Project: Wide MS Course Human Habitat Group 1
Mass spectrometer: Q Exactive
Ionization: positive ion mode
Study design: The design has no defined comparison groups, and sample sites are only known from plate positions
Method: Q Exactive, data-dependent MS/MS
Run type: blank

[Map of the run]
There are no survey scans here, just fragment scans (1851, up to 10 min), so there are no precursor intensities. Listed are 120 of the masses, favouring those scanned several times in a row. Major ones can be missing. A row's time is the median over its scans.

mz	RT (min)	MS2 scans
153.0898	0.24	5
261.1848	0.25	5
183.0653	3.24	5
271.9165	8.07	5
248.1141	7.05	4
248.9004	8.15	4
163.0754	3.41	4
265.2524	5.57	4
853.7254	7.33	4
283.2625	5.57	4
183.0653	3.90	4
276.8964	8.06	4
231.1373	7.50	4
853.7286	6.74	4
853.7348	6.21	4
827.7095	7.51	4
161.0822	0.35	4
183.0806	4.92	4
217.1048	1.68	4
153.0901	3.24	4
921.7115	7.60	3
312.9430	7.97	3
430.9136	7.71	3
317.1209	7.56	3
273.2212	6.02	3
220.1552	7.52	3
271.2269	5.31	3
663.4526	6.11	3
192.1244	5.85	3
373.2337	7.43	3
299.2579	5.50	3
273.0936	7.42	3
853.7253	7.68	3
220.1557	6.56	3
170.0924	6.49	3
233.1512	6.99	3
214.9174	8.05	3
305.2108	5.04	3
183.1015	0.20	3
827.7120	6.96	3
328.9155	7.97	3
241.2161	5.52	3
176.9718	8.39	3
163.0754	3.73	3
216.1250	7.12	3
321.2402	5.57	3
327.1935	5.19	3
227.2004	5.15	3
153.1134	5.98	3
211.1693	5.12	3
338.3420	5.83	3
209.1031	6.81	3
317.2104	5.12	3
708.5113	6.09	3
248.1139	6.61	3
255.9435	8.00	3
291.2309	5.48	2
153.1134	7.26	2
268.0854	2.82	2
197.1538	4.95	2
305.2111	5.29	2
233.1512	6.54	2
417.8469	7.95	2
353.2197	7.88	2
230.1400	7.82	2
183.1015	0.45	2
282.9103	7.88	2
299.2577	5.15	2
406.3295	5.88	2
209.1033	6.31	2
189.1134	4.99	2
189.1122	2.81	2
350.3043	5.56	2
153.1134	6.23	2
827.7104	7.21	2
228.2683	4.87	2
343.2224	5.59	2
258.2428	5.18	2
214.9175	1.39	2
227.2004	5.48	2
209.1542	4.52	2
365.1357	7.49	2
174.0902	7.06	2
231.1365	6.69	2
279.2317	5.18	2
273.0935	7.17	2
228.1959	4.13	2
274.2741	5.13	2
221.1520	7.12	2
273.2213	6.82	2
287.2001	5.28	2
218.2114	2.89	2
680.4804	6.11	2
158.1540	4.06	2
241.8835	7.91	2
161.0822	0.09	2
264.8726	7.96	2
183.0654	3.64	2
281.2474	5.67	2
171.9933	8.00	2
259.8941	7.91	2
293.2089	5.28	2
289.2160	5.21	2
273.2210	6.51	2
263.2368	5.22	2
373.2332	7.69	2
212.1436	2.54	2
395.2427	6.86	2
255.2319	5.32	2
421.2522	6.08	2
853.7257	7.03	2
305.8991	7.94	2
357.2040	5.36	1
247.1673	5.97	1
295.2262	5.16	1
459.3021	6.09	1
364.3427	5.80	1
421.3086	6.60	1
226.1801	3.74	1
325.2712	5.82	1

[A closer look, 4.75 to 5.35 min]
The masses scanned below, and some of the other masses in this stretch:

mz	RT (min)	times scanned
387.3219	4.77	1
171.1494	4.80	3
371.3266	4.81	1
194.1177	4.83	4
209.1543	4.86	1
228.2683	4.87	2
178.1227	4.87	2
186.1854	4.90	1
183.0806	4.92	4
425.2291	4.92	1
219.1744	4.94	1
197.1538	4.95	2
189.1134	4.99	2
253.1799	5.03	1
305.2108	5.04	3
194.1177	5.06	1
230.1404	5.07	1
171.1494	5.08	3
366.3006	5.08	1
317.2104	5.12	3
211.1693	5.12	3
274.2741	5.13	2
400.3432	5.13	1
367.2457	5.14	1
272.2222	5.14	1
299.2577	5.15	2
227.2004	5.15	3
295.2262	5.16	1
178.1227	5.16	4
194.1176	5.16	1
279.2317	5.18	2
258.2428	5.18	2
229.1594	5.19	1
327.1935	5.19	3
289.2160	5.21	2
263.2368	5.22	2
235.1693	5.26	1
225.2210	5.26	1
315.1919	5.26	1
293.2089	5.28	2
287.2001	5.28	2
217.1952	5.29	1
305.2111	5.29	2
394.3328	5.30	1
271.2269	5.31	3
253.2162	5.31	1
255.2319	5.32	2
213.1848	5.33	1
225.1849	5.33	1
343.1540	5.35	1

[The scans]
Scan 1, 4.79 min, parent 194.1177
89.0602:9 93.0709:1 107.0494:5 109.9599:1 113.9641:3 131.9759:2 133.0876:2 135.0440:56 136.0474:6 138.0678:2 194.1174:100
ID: Ion formula C11H16NO2+; adduct and structure open.
Peaks: 194.1174 C11H16NO2+ (precursor) | 135.0440 C8H7O2+ loss of C3H9N | 107.0494 C7H7O+ loss of C4H9NO

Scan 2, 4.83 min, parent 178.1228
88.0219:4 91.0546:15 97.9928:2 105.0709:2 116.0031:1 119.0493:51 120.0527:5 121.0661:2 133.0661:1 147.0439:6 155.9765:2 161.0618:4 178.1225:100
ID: Ion formula C11H16NO+; adduct and structure open.
Peaks: 178.1225 C11H16NO+ (precursor) | 121.0661 C8H9O+ loss of C3H7N | 119.0493 C8H7O+ loss of C3H9N | 91.0546 C7H7+ loss of C4H9NO

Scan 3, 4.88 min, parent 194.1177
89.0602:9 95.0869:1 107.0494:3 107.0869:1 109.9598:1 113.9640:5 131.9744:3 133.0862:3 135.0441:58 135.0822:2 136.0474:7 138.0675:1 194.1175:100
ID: Ion formula C11H16NO2+; adduct and structure open.
Peaks: 194.1175 C11H16NO2+ (precursor) | 135.0441 C8H7O2+ loss of C3H9N | 107.0494 C7H7O+ loss of C4H9NO

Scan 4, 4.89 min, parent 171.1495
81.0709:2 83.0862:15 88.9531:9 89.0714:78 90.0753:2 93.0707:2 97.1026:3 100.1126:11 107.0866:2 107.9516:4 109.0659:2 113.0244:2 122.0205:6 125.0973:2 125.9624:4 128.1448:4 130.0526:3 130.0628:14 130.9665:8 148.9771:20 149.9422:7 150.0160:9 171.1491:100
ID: Ion C9H19N2O+, likely [M+H]+ of C9H18N2O; structure open.
Peaks: 171.1491 C9H19N2O+ (precursor) | 128.1448 C8H18N+ loss of HNCO | 100.1126 C6H14N+ loss of C3H5NO | 89.0714 C3H9N2O+ loss of C6H10 | 83.0862 C6H11+ loss of C3H8N2O
Chance of each structure for C9H18N2O [M+H]+: 0.13 1-Cyclohexyl-3-ethylurea, CCNC(=O)NC1CCCCC1 | 0.87 other

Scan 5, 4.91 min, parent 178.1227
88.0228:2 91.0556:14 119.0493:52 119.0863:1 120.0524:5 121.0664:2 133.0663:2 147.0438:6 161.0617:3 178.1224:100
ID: Ion formula C11H16NO+; adduct and structure open.
Peaks: 178.1224 C11H16NO+ (precursor) | 119.0493 C8H7O+ loss of C3H9N

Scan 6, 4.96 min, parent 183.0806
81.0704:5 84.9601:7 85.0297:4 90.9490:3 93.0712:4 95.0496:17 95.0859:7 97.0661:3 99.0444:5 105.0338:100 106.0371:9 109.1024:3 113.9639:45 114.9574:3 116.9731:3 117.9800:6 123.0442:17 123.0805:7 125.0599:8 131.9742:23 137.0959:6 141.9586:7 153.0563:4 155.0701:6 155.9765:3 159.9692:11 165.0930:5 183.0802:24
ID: Benzophenone, O=C(c1ccccc1)c1ccccc1; C13H10O, [M+H]+. No standard was run. Likely class: Benzene and substituted derivatives.
Peaks: 183.0802 C13H11O+ (precursor) | 105.0338 C7H5O+ benzoyl | 95.0496 C6H7O+ loss of C7H4
Chance of each structure for C13H10O [M+H]+: 0.95 Benzophenone, O=C(c1ccccc1)c1ccccc1 | 0.05 other

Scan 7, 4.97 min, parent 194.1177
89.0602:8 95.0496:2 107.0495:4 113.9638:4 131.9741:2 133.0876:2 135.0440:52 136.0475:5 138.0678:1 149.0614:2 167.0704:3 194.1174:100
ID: Ion formula C11H16NO2+; adduct and structure open.
Peaks: 194.1174 C11H16NO2+ (precursor) | 135.0440 C8H7O2+ loss of C3H9N | 107.0495 C7H7O+ loss of C4H9NO | 95.0496 C6H7O+ loss of C5H9NO

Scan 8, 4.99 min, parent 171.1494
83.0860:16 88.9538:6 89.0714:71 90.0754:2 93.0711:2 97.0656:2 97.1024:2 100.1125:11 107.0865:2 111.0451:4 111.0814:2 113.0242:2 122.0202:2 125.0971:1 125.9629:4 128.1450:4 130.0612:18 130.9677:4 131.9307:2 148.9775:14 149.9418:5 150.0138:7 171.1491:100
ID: Ion C9H19N2O+, likely [M+H]+ of C9H18N2O; structure open.
Peaks: 171.1491 C9H19N2O+ (precursor) | 100.1125 C6H14N+ loss of C3H5NO | 89.0714 C3H9N2O+ loss of C6H10 | 83.0860 C6H11+ loss of C3H8N2O
Chance of each structure for C9H18N2O [M+H]+: 0.13 1-Cyclohexyl-3-ethylurea, CCNC(=O)NC1CCCCC1 | 0.87 other

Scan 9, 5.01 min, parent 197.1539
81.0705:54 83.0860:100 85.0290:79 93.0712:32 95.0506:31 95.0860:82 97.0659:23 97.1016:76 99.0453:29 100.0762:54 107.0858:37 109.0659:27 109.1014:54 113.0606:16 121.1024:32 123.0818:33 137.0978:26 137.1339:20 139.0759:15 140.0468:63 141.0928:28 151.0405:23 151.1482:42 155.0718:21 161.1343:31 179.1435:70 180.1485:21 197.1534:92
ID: Ion formula C12H21O2+; adduct and structure open.
Peaks: 197.1534 C12H21O2+ (precursor) | 179.1435 C12H19O+ loss of H2O | 151.1482 C11H19+ loss of CH2O2 | 139.0759 C8H11O2+ loss of C4H10 | 137.1339 C10H17+ loss of C2H4O2 | 123.0818 C8H11O+ loss of C4H10O | 121.1024 C9H13+ loss of C3H8O2 | 113.0606 C6H9O2+ loss of C6H12 | 109.1014 C8H13+ loss of C4H8O2 | 109.0659 C7H9O+ loss of C5H12O | 107.0858 C8H11+ loss of C4H10O2 | 99.0453 C5H7O2+ loss of C7H14 | 97.1016 C7H13+ | 97.0659 C6H9O+ | 95.0860 C7H11+ | 93.0712 C7H9+ | 85.0290 C4H5O2+ | 83.0860 C6H11+ | 81.0705 C6H9+

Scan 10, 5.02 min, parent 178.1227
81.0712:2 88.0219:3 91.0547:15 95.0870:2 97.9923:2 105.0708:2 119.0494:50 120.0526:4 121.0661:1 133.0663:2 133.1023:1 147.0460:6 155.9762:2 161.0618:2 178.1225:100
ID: Ion formula C11H16NO+; adduct and structure open.
Peaks: 178.1225 C11H16NO+ (precursor) | 119.0494 C8H7O+ loss of C3H9N | 91.0547 C7H7+ loss of C4H9NO

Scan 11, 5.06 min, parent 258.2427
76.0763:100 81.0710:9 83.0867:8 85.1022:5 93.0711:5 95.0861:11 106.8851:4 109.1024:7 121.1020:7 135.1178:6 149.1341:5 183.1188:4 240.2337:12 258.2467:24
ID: C15H31NO2, seen as [M+H]+. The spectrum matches Lauric isopropanolamide, CCCCCCCCCCCC(=O)NCC(C)O (MSI level 2). Chain isomers are possible.
Peaks: 258.2467 C15H32NO2+ (precursor) | 240.2337 C15H30NO+ loss of H2O | 109.1024 C8H13+ | 95.0861 C7H11+ | 85.1022 C6H13+ | 83.0867 C6H11+ | 81.0710 C6H9+ | 76.0763 C3H10NO+

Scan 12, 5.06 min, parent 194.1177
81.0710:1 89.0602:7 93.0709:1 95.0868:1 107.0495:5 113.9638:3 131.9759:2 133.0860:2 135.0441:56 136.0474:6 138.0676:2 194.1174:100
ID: Ion formula C11H16NO2+; adduct and structure open.
Peaks: 194.1174 C11H16NO2+ (precursor) | 135.0441 C8H7O2+ loss of C3H9N | 107.0495 C7H7O+ loss of C4H9NO

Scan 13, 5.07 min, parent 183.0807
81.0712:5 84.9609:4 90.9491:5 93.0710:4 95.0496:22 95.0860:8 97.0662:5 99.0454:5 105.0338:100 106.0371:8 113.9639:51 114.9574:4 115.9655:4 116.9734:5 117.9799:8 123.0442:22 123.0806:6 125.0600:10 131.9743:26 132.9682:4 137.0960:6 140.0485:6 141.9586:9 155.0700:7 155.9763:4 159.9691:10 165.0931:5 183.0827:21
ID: Benzophenone, O=C(c1ccccc1)c1ccccc1; C13H10O, [M+H]+. No standard was run.
Peaks: 183.0827 C13H11O+ (precursor) | 105.0338 C7H5O+ benzoyl | 95.0496 C6H7O+ loss of C7H4
Chance of each structure for C13H10O [M+H]+: 0.94 Benzophenone, O=C(c1ccccc1)c1ccccc1 | 0.06 other

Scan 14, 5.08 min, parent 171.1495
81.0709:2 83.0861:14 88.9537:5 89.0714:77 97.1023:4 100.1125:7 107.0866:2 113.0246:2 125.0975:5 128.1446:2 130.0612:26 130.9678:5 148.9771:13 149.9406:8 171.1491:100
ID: Ion C9H19N2O+, likely [M+H]+ of C9H18N2O; structure open.
Peaks: 171.1491 C9H19N2O+ (precursor) | 125.0975 C8H13O+ loss of CH6N2 | 100.1125 C6H14N+ loss of C3H5NO | 97.1023 C7H13+ loss of C2H6N2O | 89.0714 C3H9N2O+ loss of C6H10 | 83.0861 C6H11+ loss of C3H8N2O
Chance of each structure for C9H18N2O [M+H]+: 0.13 1-Cyclohexyl-3-ethylurea, CCNC(=O)NC1CCCCC1 | 0.87 other

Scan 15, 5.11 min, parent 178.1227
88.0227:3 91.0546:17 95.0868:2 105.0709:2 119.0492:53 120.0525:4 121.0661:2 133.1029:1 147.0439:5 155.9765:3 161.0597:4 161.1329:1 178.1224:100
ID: Ion formula C11H16NO+; adduct and structure open.
Peaks: 178.1224 C11H16NO+ (precursor) | 121.0661 C8H9O+ loss of C3H7N | 119.0492 C8H7O+ loss of C3H9N | 105.0709 C8H9+ loss of C3H7NO | 95.0868 C7H11+ loss of C4H5NO | 91.0546 C7H7+ loss of C4H9NO

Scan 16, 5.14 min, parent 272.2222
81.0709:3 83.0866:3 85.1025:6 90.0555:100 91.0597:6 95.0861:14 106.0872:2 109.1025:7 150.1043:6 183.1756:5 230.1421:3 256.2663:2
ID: Level 2: C15H29NO3 | [M+H]+ | CCCCCCCCCCCC(=O)NC(C)C(=O)O Ambiguous: N-Dodecanoyl-N-methylglycine fits too.
Peaks: 183.1756 C12H23O+ loss of C3H7NO2 | 109.1025 C8H13+ | 95.0861 C7H11+ | 90.0555 C3H8NO2+ | 85.1025 C6H13+ | 83.0866 C6H11+ | 81.0709 C6H9+

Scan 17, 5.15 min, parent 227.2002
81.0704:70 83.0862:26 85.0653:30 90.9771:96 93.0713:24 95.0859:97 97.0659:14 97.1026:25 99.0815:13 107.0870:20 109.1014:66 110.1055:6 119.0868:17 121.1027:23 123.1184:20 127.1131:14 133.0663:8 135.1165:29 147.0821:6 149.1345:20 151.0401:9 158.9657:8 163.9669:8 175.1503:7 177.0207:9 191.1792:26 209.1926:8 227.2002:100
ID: Ion C14H27O2+, likely [M+H]+ of C14H26O2; structure open.
Peaks: 227.2002 C14H27O2+ (precursor) | 191.1792 C14H23+ loss of 2 H2O | 127.1131 C8H15O+ | 119.0868 C9H11+ | 109.1014 C8H13+ | 99.0815 C6H11O+ | 97.0659 C6H9O+ | 95.0859 C7H11+ | 85.0653 C5H9O+ | 83.0862 C6H11+ | 81.0704 C6H9+

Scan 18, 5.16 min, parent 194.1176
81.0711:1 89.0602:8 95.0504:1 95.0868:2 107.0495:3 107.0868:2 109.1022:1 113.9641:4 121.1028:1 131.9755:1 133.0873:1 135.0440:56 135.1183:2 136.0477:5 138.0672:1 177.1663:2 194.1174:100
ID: Ion formula C11H16NO2+; adduct and structure open.
Peaks: 194.1174 C11H16NO2+ (precursor) | 135.0440 C8H7O2+ loss of C3H9N | 107.0495 C7H7O+ loss of C4H9NO

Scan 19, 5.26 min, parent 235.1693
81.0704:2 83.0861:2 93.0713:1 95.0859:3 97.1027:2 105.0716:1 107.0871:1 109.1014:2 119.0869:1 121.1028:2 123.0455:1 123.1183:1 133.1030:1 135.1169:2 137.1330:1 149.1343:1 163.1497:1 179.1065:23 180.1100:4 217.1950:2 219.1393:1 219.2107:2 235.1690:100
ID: Ion formula C15H23O2+; adduct and structure open.
Peaks: 235.1690 C15H23O2+ (precursor) | 179.1065 C11H15O2+ loss of C4H8 | 163.1497 C12H19+ loss of C3H4O2 | 135.1169 C10H15+ | 109.1014 C8H13+ | 95.0859 C7H11+ | 83.0861 C6H11+ | 81.0704 C6H9+

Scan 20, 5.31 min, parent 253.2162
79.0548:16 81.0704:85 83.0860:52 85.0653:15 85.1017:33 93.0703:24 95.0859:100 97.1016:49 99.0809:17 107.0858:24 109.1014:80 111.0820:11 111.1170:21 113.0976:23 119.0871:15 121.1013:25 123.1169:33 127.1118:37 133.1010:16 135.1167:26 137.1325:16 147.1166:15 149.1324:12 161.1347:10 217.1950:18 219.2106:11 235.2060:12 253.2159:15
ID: Ion formula C16H29O2+; adduct and structure open.
Peaks: 253.2159 C16H29O2+ (precursor) | 235.2060 C16H27O+ loss of H2O | 217.1950 C16H25+ loss of 2 H2O | 149.1324 C11H17+ | 137.1325 C10H17+ | 135.1167 C10H15+ | 133.1010 C10H13+ | 127.1118 C8H15O+ | 123.1169 C9H15+ | 121.1013 C9H13+ | 111.1170 C8H15+ | 109.1014 C8H13+ | 107.0858 C8H11+ | 99.0809 C6H11O+ | 97.1016 C7H13+ | 95.0859 C7H11+ | 93.0703 C7H9+ | 85.1017 C6H13+ | 85.0653 C5H9O+ | 83.0860 C6H11+ | 81.0704 C6H9+ | 79.0548 C6H7+

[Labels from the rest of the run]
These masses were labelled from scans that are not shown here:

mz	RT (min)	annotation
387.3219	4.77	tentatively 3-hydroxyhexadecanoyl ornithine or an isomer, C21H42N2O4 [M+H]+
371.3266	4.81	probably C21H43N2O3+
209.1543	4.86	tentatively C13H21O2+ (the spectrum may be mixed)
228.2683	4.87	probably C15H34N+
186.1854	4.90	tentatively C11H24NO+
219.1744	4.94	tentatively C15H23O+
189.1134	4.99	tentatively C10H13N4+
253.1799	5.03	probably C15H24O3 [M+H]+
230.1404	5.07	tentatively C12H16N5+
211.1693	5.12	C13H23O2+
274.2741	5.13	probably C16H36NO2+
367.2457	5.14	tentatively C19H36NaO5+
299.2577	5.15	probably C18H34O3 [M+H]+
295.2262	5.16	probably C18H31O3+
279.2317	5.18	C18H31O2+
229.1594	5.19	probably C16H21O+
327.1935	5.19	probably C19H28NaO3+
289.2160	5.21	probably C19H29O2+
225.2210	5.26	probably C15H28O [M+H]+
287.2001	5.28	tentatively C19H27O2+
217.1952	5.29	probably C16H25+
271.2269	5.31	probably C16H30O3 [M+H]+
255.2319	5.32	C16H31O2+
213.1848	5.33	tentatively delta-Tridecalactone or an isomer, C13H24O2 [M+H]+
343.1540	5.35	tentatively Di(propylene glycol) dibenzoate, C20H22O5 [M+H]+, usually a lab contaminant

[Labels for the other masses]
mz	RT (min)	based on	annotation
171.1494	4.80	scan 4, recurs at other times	probably C9H18N2O [M+H]+ (perhaps background, or a peak's tail)
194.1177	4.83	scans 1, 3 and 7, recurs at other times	C11H16NO2+ (perhaps background, or a peak's tail)
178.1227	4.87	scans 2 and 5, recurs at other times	C11H16NO+ (perhaps background, or a peak's tail)
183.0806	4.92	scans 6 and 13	Benzophenone, C13H10O [M+H]+, usually a lab contaminant
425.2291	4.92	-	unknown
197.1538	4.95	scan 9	C12H21O2+
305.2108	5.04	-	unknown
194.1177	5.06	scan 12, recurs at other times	C11H16NO2+ (perhaps background, or a peak's tail)
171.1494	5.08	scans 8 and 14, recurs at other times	probably C9H18N2O [M+H]+ (perhaps background, or a peak's tail)
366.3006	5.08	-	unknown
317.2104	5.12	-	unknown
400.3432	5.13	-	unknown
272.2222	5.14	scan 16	putatively CCCCCCCCCCCC(=O)NC(C)C(=O)O or an isomer, C15H29NO3 [M+H]+
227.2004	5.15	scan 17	probably C14H26O2 [M+H]+
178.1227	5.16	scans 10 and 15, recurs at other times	C11H16NO+ (perhaps background, or a peak's tail)
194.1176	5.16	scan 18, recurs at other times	C11H16NO2+ (perhaps background, or a peak's tail)
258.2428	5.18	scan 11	putatively Lauric isopropanolamide or an isomer, C15H31NO2 [M+H]+
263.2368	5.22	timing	probably [M+H-2H2O]+ of the molecule that gives 299.2577 (C18H34O3)
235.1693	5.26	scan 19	C15H23O2+
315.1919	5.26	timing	probably [M+2Na-H]+ of the molecule that gives 271.2269 (C16H30O3)
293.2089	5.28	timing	probably [M+Na]+ of the molecule that gives 271.2269 (C16H30O3)
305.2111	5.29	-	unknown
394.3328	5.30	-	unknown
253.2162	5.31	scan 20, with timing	probably [M+H-H2O]+ of the molecule that gives 271.2269 (C16H30O3)
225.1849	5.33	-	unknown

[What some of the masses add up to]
- At 5.15 min, 2 masses probably come from one molecule, C18H34O3: 299.2577 [M+H]+ and 263.2368 [M+H-2H2O]+.
- At 5.31 min, 4 masses probably come from one molecule, C16H30O3: 271.2269 [M+H]+, 293.2089 [M+Na]+, 253.2162 [M+H-H2O]+ and 315.1919 [M+2Na-H]+.